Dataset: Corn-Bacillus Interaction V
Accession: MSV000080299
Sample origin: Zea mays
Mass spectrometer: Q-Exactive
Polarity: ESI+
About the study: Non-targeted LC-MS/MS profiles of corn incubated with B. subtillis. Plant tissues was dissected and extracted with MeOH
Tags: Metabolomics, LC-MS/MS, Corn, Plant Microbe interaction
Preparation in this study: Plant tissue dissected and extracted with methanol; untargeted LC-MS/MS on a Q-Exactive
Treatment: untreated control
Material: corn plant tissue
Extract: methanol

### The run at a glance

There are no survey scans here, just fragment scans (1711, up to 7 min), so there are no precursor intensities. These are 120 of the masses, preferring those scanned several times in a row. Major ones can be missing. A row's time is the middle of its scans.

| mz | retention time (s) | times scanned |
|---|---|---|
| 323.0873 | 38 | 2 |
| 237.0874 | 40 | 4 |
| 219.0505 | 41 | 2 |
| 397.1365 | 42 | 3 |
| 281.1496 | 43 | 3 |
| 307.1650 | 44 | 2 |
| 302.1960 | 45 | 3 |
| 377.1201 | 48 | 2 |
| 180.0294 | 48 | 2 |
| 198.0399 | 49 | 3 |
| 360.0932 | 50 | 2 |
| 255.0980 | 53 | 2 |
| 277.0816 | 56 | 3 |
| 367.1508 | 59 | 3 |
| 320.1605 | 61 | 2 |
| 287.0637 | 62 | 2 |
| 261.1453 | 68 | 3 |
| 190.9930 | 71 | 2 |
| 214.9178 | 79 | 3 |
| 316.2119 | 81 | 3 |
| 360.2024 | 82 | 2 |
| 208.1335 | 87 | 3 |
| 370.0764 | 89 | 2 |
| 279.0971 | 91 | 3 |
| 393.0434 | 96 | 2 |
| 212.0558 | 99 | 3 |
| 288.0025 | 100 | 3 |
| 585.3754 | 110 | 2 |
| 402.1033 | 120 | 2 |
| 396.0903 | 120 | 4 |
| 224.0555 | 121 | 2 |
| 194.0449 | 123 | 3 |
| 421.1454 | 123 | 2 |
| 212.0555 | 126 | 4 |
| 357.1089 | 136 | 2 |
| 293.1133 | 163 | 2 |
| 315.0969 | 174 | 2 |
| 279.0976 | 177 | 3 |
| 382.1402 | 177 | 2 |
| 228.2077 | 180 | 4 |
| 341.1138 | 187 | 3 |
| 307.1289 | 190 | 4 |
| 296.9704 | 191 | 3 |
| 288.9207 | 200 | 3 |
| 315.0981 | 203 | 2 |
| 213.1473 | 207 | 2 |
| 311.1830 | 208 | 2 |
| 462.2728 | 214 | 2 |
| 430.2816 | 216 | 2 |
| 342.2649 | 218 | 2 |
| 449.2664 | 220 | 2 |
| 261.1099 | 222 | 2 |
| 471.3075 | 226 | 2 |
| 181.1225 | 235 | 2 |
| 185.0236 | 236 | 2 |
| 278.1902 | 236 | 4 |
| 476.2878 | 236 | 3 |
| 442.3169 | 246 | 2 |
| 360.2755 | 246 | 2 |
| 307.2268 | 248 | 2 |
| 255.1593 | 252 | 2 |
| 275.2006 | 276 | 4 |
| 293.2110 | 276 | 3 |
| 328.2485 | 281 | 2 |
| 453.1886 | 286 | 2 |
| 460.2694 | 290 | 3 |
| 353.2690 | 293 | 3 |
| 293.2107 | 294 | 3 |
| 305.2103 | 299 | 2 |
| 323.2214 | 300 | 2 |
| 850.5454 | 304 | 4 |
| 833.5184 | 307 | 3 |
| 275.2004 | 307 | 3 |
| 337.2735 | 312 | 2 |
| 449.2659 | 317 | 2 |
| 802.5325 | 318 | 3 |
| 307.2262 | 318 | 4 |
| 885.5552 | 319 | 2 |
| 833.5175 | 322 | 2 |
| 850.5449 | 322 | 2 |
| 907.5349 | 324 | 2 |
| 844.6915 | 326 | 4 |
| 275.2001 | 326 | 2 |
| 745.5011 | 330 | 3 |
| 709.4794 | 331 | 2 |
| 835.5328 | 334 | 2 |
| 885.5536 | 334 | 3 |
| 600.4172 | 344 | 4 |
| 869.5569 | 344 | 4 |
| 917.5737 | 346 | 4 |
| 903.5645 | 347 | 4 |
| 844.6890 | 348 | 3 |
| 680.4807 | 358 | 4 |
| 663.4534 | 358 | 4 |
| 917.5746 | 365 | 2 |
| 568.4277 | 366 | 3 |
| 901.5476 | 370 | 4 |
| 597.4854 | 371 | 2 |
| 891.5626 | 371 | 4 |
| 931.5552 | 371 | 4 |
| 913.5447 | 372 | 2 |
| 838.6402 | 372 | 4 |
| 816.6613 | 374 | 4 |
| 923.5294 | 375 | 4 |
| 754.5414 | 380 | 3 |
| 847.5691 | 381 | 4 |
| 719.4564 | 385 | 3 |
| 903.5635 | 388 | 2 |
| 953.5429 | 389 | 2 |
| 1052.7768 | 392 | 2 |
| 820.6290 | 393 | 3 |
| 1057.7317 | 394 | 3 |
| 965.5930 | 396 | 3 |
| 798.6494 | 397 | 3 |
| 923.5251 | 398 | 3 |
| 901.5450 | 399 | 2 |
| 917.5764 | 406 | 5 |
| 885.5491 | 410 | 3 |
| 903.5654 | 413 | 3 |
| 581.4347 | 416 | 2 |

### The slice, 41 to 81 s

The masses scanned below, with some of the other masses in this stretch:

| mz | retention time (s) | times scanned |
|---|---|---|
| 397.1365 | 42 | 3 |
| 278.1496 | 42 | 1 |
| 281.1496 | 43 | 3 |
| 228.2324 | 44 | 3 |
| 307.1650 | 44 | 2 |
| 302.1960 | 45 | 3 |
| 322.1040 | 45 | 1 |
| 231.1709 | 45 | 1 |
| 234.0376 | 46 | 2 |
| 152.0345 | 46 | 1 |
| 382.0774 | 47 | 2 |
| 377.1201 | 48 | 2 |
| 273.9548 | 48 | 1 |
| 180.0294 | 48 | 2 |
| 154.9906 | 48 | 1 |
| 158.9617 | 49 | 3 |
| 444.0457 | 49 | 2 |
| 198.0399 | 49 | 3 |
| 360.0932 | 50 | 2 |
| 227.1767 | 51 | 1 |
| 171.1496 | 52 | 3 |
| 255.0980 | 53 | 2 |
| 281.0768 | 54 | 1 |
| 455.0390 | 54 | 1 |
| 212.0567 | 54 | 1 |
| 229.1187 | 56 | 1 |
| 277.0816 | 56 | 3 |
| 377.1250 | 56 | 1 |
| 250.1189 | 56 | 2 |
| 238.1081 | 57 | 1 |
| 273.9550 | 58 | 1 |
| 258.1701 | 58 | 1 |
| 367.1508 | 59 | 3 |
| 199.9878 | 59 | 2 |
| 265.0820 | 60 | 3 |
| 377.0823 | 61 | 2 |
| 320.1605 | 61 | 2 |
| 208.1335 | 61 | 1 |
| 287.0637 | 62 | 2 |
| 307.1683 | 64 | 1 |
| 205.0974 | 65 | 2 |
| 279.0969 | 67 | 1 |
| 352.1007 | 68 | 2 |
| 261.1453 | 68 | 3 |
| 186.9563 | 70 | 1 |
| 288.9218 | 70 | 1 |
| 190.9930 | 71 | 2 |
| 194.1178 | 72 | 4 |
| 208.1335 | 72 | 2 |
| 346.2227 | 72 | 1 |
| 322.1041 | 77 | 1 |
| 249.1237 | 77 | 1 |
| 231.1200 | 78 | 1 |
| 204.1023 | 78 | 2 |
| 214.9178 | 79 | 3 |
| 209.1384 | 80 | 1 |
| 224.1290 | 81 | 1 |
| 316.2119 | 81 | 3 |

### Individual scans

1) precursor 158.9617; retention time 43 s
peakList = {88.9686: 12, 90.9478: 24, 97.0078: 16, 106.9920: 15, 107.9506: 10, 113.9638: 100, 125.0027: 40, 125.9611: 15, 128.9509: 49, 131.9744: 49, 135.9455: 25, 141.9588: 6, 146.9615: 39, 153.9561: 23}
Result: Reads as salt cluster ion.

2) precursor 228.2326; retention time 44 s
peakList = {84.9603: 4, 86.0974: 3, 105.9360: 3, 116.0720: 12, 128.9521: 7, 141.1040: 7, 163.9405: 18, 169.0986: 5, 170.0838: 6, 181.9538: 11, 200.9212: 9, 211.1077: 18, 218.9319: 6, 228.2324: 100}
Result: Best ion formula, uncertain: C14H30NO+. A better scan would help confirm this.

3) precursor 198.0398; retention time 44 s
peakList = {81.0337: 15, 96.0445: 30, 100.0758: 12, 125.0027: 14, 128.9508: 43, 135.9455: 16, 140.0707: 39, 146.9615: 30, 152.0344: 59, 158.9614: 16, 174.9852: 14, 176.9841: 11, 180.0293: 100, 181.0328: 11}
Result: Likely formula C8H7NO5 ([M+H]+, ion C8H8NO5+). Some main peaks are unassigned, so the spectrum may be mixed.

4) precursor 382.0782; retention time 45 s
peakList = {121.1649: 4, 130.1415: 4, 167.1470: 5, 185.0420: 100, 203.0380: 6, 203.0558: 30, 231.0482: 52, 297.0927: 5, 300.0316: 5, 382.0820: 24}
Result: Tentative formulas, best first: C17H20NO5S2+ 0.43. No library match.

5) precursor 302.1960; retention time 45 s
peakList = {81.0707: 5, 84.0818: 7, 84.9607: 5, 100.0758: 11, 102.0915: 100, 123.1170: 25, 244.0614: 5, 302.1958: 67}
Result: Tentatively CC1(C)CC(OC(=O)CCC(=O)O)CC(C)(C)N1CCO (C15H27NO5, [M+H]+).
Ranked candidates for C15H27NO5 [M+H]+:
  CC1(C)CC(OC(=O)CCC(=O)O)CC(C)(C)N1CCO, p=64%
  CC1(C)CC(O)CC(C)(C)N1CCOC(=O)CCC(=O)O, p=5%
  CCON1C(C)(C)CC(OC(=O)CCC(=O)O)CC1(C)C, p=4%
  CC(O)N1C(C)(C)CC(OC(=O)CCC(=O)O)CC1(C)C, p=3%
  none of these, p=24%
Assigned peaks:
  302.1958 = precursor
  123.1170 = C9H15+
  102.0915 = C5H12NO+
  100.0758 = C5H10NO+
  84.0818 = C5H10N+
  81.0707 = C6H9+

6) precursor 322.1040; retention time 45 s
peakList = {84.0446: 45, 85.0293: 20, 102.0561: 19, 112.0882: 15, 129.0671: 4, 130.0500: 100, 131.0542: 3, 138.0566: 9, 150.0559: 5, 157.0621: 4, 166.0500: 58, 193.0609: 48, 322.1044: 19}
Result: Composition C14H16N3O6+; not identified further. Likely class: Carboxylic acids and derivatives.
Assigned peaks:
  322.1044 = precursor
  193.0609 = C9H9N2O3+
  166.0500 = C8H8NO3+
  157.0621 = C6H9N2O3+
  150.0559 = C8H8NO2+
  130.0500 = C5H8NO3+
  129.0671 = C5H9N2O2+
  102.0561 = C4H8NO2+
  85.0293 = C4H5O2+
  84.0446 = C4H6NO+

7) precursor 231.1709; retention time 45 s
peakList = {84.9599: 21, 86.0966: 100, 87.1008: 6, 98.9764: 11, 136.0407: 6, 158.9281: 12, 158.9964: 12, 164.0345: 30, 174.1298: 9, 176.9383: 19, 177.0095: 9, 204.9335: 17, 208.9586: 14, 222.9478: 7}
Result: Likely formula C11H22N2O3 ([M+H]+, ion C11H23N2O3+). Some main peaks are unassigned, so the spectrum may be mixed.

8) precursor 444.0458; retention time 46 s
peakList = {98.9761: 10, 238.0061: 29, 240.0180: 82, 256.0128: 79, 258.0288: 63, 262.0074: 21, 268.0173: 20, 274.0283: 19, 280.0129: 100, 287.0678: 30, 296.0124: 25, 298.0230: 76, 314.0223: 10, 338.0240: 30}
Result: Reads as metal adduct ion.

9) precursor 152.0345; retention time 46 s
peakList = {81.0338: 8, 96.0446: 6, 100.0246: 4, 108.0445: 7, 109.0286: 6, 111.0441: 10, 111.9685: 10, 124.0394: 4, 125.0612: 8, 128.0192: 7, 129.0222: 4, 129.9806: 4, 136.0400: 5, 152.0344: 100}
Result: Composition C7H6NO3+; not identified further. A better scan would help confirm this.

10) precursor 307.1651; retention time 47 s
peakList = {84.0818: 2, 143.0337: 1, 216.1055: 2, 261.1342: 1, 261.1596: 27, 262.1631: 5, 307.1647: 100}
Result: Best ion formula, uncertain: C16H23N2O4+. A better scan would help confirm this.
Assigned peaks:
  307.1647 = precursor
  261.1596 = C15H21N2O2+
  84.0818 = C5H10N+

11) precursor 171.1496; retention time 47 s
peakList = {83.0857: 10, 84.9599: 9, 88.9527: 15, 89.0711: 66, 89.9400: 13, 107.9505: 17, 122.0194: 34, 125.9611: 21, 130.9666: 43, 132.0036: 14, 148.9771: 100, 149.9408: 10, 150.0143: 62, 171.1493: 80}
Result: Best ion formula, uncertain: C9H19N2O+. A better scan would help confirm this. Some main peaks are unassigned, so the spectrum may be mixed.

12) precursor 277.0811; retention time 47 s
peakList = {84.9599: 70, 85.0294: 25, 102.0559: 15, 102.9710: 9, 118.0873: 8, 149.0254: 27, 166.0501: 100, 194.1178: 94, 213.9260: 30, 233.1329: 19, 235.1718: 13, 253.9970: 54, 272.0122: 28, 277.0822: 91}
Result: By mass alone: 118.0873 C5H12NO2+, 102.0559 C4H8NO2+, 85.0294 C4H5O2+. Formula: undetermined. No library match.

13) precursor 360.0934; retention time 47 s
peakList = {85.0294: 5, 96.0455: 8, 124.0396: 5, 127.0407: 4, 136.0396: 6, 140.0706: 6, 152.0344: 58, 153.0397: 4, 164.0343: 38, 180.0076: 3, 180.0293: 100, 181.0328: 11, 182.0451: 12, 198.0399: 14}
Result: [M+H]+ of C14H17NO10; a weak lead is TRIBOA-glucoside, O=C1C(OC2OC(CO)C(O)C(O)C2O)Oc2cc(O)ccc2N1O or something close to it.
Assigned peaks:
  198.0399 = C8H8NO5+
  182.0451 = C8H8NO4+
  180.0293 = C8H6NO4+
  164.0343 = C8H6NO3+
  152.0344 = C7H6NO3+
  140.0706 = C7H10NO2+
  136.0396 = C7H6NO2+
  124.0396 = C6H6NO2+
  96.0455 = C5H6NO+
  85.0294 = C4H5O2+

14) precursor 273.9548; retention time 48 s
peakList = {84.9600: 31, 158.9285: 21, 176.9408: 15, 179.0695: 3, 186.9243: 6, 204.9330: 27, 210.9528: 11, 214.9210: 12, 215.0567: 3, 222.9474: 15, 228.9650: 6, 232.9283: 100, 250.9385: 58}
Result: Reads as inorganic or metal-containing ion.

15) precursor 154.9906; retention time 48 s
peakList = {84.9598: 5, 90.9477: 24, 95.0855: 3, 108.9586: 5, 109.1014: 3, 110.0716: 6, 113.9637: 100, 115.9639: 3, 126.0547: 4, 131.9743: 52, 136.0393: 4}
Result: Reads as inorganic or metal-containing ion.

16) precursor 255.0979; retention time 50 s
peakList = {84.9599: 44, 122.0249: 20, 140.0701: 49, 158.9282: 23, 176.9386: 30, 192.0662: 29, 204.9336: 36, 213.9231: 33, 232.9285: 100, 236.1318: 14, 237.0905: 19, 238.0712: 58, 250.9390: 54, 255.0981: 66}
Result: Best ion formula, uncertain: C11H15N2O5+. Some main peaks are unassigned, so the spectrum may be mixed.

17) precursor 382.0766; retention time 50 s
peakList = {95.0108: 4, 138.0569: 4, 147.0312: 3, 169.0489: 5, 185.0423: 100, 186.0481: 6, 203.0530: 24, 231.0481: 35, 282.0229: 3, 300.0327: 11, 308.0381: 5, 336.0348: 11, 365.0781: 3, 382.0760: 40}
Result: Comes out with scan 13, and the two masses fit one molecule, C14H17NO10, as [M+H]+ there and [M+Na]+ here. The ion is then C14H17NNaO10+.
Assigned peaks:
  382.0760 = precursor
  336.0348 = C12H11NNaO9+
  300.0327 = C9H11NNaO9+
  231.0481 = C7H12NaO7+
  203.0530 = C6H12NaO6+
  185.0423 = C6H10NaO5+
  169.0489 = C8H9O4+
  95.0108 = C3H4NaO2+

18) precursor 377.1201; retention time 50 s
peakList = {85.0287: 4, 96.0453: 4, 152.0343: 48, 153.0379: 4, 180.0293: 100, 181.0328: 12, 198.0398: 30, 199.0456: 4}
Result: Elutes with scan 13, and together they fit one molecule, C14H17NO10, as [M+H]+ there and [M+NH4]+ here. That would make the ion C14H21N2O10+.
Ranked candidates for C14H17NO10 [M+NH4]+:
  TRIBOA-glucoside, O=C1C(OC2OC(CO)C(O)C(O)C2O)Oc2cc(O)ccc2N1O, p=38%
  Triglochinin, N#CC(OC1OC(CO)C(O)C(O)C1O)=C(C=CC(=O)O)CC(=O)O, p=3%
  none of these, p=59%
Assigned peaks:
  198.0398 = C8H8NO5+
  180.0293 = C8H6NO4+
  152.0343 = C7H6NO3+
  96.0453 = C5H6NO+
  85.0287 = C4H5O2+

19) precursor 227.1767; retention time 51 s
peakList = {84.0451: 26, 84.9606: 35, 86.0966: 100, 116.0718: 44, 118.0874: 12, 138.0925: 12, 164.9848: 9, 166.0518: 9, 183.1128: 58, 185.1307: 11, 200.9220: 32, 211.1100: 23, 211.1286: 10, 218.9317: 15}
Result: Best ion formula, uncertain: C12H23N2O2+. Likely class: Carboxylic acids and derivatives.
Ranked candidates for C12H22N2O2 [M+H]+:
  Crotetamide, CC=CC(=O)N(CC)C(CC)C(=O)N(C)C, p=18%
  none of these, p=82%
Assigned peaks:
  183.1128 = C9H15N2O2+
  138.0925 = C8H12NO+
  118.0874 = C5H12NO2+
  116.0718 = C5H10NO2+
  86.0966 = C5H12N+
  84.0451 = C4H6NO+

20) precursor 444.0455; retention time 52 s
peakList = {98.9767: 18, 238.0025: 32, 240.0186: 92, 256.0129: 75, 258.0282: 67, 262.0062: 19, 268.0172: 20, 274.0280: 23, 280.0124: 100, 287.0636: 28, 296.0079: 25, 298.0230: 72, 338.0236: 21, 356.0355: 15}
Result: Reads as metal adduct ion.

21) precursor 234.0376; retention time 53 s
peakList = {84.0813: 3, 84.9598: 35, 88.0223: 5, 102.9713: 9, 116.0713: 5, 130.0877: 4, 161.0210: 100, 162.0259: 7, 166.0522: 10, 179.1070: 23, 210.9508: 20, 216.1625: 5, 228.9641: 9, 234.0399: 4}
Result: [M+Na]+ of C9H9NO5, probably DIMBOA, COc1ccc2c(c1)OC(O)C(=O)N2O. Likely class: Benzoxazines. This ion alone may not settle the call.
Assigned peaks:
  234.0399 = precursor
  161.0210 = C7H6NaO3+

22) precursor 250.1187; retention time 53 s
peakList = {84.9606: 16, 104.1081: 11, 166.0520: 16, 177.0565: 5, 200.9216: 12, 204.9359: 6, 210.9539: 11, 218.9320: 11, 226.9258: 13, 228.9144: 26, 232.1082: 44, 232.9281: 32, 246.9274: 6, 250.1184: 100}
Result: Best ion formula, uncertain: C12H16N3O3+.

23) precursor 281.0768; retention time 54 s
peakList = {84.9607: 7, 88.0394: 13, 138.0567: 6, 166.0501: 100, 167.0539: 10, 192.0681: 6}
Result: Likely formula C12H12N2O6 ([M+H]+, ion C12H13N2O6+).
Ranked candidates for C12H12N2O6 [M+H]+:
  O=C(CCCN1C(=O)C=CC1=O)ON1C(=O)CCC1=O, p=34%
  none of these, p=66%
Assigned peaks:
  166.0501 = C8H8NO3+
  88.0394 = C3H6NO2+

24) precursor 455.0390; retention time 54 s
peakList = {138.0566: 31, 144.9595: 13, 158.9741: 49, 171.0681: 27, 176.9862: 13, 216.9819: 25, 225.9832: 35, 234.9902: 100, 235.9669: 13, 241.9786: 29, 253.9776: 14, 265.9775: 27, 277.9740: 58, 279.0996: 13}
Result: Reads as inorganic or metal-containing ion. A better scan would help confirm this.

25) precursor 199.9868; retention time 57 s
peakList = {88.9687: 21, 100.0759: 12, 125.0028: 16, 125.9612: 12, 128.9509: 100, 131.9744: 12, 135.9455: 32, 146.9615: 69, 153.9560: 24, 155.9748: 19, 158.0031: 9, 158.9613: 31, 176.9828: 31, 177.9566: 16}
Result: Reads as inorganic or metal-containing ion.

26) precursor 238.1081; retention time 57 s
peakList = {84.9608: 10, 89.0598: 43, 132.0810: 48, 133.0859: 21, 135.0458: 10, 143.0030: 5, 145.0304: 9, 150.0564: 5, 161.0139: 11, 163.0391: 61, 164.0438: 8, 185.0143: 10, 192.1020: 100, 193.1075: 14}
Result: Likely formula C12H15NO4 ([M+H]+, ion C12H16NO4+).
Assigned peaks:
  192.1020 = C11H14NO2+
  163.0391 = C9H7O3+
  132.0810 = C9H10N+
  89.0598 = C4H9O2+

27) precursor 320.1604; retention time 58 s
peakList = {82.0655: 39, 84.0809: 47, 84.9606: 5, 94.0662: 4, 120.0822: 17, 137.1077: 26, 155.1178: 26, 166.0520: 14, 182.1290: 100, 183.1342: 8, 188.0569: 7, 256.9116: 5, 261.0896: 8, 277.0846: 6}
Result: Tentative formulas, best first: C16H22N3O4+ 0.57. Under C16H22N3O4+: fragments: 182.1290 C9H16N3O+, 155.1178 C8H15N2O+, 137.1077 C8H13N2+, 94.0662 C6H8N+, 84.0809 C5H10N+, 82.0655 C5H8N+. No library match.

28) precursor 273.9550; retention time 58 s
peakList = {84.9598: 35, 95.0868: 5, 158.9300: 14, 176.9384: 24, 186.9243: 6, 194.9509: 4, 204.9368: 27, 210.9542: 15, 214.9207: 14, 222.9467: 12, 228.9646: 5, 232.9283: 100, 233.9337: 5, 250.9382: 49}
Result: Reads as inorganic or metal-containing ion.

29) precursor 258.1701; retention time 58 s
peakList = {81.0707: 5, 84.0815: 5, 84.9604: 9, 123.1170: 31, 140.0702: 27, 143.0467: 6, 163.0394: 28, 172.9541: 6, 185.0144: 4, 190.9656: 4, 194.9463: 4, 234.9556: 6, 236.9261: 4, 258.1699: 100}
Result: Composition C13H24NO4+; not identified further. A better scan would help confirm this.

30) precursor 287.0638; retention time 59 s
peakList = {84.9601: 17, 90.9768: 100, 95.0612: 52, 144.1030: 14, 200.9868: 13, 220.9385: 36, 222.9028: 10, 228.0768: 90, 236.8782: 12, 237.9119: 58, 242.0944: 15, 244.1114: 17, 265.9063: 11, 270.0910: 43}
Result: Best ion formula, uncertain: C12H12N2NaO5+. This ion alone may not settle the call. Some main peaks are unassigned, so the spectrum may be mixed.

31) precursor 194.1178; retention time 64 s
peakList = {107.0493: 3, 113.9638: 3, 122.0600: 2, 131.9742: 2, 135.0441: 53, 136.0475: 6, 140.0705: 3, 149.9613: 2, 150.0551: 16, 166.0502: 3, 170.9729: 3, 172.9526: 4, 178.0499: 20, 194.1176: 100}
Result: Composition C11H16NO2+; not identified further.
Assigned peaks:
  194.1176 = precursor
  150.0551 = C8H8NO2+
  140.0705 = C7H10NO2+
  135.0441 = C8H7O2+
  107.0493 = C7H7O+

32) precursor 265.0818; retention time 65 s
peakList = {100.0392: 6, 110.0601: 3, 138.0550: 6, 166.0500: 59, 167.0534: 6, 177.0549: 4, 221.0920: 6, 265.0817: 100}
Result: Likely formula C12H12N2O5 ([M+H]+, ion C12H13N2O5+).
Assigned peaks:
  265.0817 = precursor
  221.0920 = C11H13N2O3+
  177.0549 = C10H9O3+
  166.0500 = C8H8NO3+
  138.0550 = C7H8NO2+
  110.0601 = C6H8NO+
  100.0392 = C4H6NO2+

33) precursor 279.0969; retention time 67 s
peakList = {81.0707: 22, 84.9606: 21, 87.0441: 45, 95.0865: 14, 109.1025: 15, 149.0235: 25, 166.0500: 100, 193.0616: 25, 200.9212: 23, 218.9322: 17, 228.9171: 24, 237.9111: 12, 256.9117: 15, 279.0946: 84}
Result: By mass alone: 109.1025 C8H13+, 95.0865 C7H11+, 87.0441 C4H7O2+, 81.0707 C6H9+. Tentative formulas, best first: C13H15N2O5+ 0.28. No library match.

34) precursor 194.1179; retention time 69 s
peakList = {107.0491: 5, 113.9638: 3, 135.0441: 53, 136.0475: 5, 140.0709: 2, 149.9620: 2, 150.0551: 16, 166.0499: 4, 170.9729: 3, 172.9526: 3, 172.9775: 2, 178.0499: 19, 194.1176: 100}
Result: Composition C11H16NO2+; not identified further.
Assigned peaks:
  194.1176 = precursor
  150.0551 = C8H8NO2+
  140.0709 = C7H10NO2+
  135.0441 = C8H7O2+
  107.0491 = C7H7O+

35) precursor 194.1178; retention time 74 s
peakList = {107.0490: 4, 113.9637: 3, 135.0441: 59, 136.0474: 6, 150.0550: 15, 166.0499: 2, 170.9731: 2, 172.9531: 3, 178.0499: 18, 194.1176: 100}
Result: Composition C11H16NO2+; not identified further.
Assigned peaks:
  194.1176 = precursor
  150.0550 = C8H8NO2+
  135.0441 = C8H7O2+
  107.0490 = C7H7O+

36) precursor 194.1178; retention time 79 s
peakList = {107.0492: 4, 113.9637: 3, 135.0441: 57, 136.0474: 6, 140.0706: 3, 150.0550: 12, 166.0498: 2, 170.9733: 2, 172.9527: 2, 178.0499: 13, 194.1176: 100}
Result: Composition C11H16NO2+; not identified further.
Assigned peaks:
  194.1176 = precursor
  150.0550 = C8H8NO2+
  140.0706 = C7H10NO2+
  135.0441 = C8H7O2+
  107.0492 = C7H7O+

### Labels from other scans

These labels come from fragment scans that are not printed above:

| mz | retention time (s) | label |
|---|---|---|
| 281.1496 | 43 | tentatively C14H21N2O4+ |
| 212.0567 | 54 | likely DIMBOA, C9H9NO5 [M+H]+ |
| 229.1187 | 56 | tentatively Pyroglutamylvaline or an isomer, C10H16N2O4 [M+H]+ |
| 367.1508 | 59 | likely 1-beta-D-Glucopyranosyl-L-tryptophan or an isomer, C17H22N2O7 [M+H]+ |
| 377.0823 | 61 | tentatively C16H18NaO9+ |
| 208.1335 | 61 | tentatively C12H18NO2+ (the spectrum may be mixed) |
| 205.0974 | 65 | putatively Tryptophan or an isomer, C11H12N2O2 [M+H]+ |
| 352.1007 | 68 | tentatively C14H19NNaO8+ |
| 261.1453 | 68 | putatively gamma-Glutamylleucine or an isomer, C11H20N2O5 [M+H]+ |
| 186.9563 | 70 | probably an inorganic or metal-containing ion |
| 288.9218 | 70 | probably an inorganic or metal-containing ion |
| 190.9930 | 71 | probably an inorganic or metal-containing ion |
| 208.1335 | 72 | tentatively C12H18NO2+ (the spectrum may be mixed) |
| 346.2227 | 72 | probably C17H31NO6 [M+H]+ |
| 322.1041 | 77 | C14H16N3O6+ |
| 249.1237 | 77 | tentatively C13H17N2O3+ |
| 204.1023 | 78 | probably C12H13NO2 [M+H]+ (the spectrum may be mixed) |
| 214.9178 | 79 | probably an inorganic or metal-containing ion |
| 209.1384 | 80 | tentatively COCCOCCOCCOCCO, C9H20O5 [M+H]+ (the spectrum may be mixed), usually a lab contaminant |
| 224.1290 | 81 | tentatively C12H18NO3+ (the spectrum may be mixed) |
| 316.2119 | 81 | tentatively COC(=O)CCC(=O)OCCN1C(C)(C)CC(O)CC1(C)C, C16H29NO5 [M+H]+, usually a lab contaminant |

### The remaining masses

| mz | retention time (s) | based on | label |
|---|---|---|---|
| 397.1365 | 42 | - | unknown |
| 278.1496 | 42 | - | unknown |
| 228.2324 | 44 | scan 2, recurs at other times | tentatively C14H30NO+ (perhaps background, or a peak's tail) |
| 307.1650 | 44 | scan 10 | tentatively C16H23N2O4+ |
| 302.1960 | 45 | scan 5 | tentatively CC1(C)CC(OC(=O)CCC(=O)O)CC(C)(C)N1CCO, C15H27NO5 [M+H]+, usually a lab contaminant |
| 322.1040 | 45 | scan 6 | C14H16N3O6+ |
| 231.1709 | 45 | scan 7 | probably C11H22N2O3 [M+H]+ (the spectrum may be mixed) |
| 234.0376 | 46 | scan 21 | likely DIMBOA, C9H9NO5 [M+Na]+ |
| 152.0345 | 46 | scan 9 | probably C7H6NO3+ |
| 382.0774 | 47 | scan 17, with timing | probably [M+Na]+ of the molecule that gives 360.0932 (tentatively TRIBOA-glucoside or an isomer) |
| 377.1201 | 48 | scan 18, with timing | probably [M+NH4]+ of the molecule that gives 360.0932 (tentatively TRIBOA-glucoside or an isomer) |
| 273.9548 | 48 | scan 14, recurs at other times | probably an inorganic or metal-containing ion (perhaps background, or a peak's tail) |
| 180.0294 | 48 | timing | probably [M+H-H2O]+ of the molecule that gives 198.0399 (C8H7NO5) |
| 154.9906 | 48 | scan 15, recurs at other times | probably an inorganic or metal-containing ion (perhaps background, or a peak's tail) |
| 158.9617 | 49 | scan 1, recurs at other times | probably a salt cluster ion (perhaps background, or a peak's tail) |
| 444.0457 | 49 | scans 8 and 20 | probably a metal adduct ion |
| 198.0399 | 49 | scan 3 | probably C8H7NO5 [M+H]+ (the spectrum may be mixed) |
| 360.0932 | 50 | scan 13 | tentatively TRIBOA-glucoside or an isomer, C14H17NO10 [M+H]+ |
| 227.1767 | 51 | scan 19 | tentatively C12H23N2O2+ |
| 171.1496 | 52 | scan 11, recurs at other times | tentatively C9H19N2O+ (the spectrum may be mixed) (perhaps background, or a peak's tail) |
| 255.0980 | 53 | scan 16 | tentatively C11H15N2O5+ (the spectrum may be mixed) |
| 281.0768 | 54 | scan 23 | probably C12H12N2O6 [M+H]+ |
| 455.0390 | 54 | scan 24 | probably an inorganic or metal-containing ion |
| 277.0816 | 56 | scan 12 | unknown |
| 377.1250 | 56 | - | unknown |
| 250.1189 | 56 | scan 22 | tentatively C12H16N3O3+ |
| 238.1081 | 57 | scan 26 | probably C12H15NO4 [M+H]+ |
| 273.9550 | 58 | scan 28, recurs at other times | probably an inorganic or metal-containing ion (perhaps background, or a peak's tail) |
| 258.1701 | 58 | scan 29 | probably C13H24NO4+ |
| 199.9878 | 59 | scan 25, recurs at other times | probably an inorganic or metal-containing ion (perhaps background, or a peak's tail) |
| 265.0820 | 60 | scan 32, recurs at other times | probably C12H12N2O5 [M+H]+ (perhaps background, or a peak's tail) |
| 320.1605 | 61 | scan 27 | unknown |
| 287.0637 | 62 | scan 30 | tentatively C12H12N2NaO5+ (the spectrum may be mixed) |
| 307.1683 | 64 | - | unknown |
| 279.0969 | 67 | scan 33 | unknown |
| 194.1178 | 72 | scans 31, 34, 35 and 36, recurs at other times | C11H16NO2+ (perhaps background, or a peak's tail) |
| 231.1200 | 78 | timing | probably [M+Na]+ of the molecule that gives 209.1384 (tentatively COCCOCCOCCOCCO), usually a lab contaminant |

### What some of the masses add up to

- At 49 s, 2 masses probably come from one molecule, C8H7NO5: 198.0399 [M+H]+ and 180.0294 [M+H-H2O]+.
- At 50 s, 3 masses probably come from one molecule, tentatively TRIBOA-glucoside or an isomer (C14H17NO10): 360.0932 [M+H]+, 382.0774 [M+Na]+ and 377.1201 [M+NH4]+.
- At 80 s, 2 masses probably come from one molecule, tentatively COCCOCCOCCOCCO (C9H20O5), usually a lab contaminant: 209.1384 [M+H]+ and 231.1200 [M+Na]+.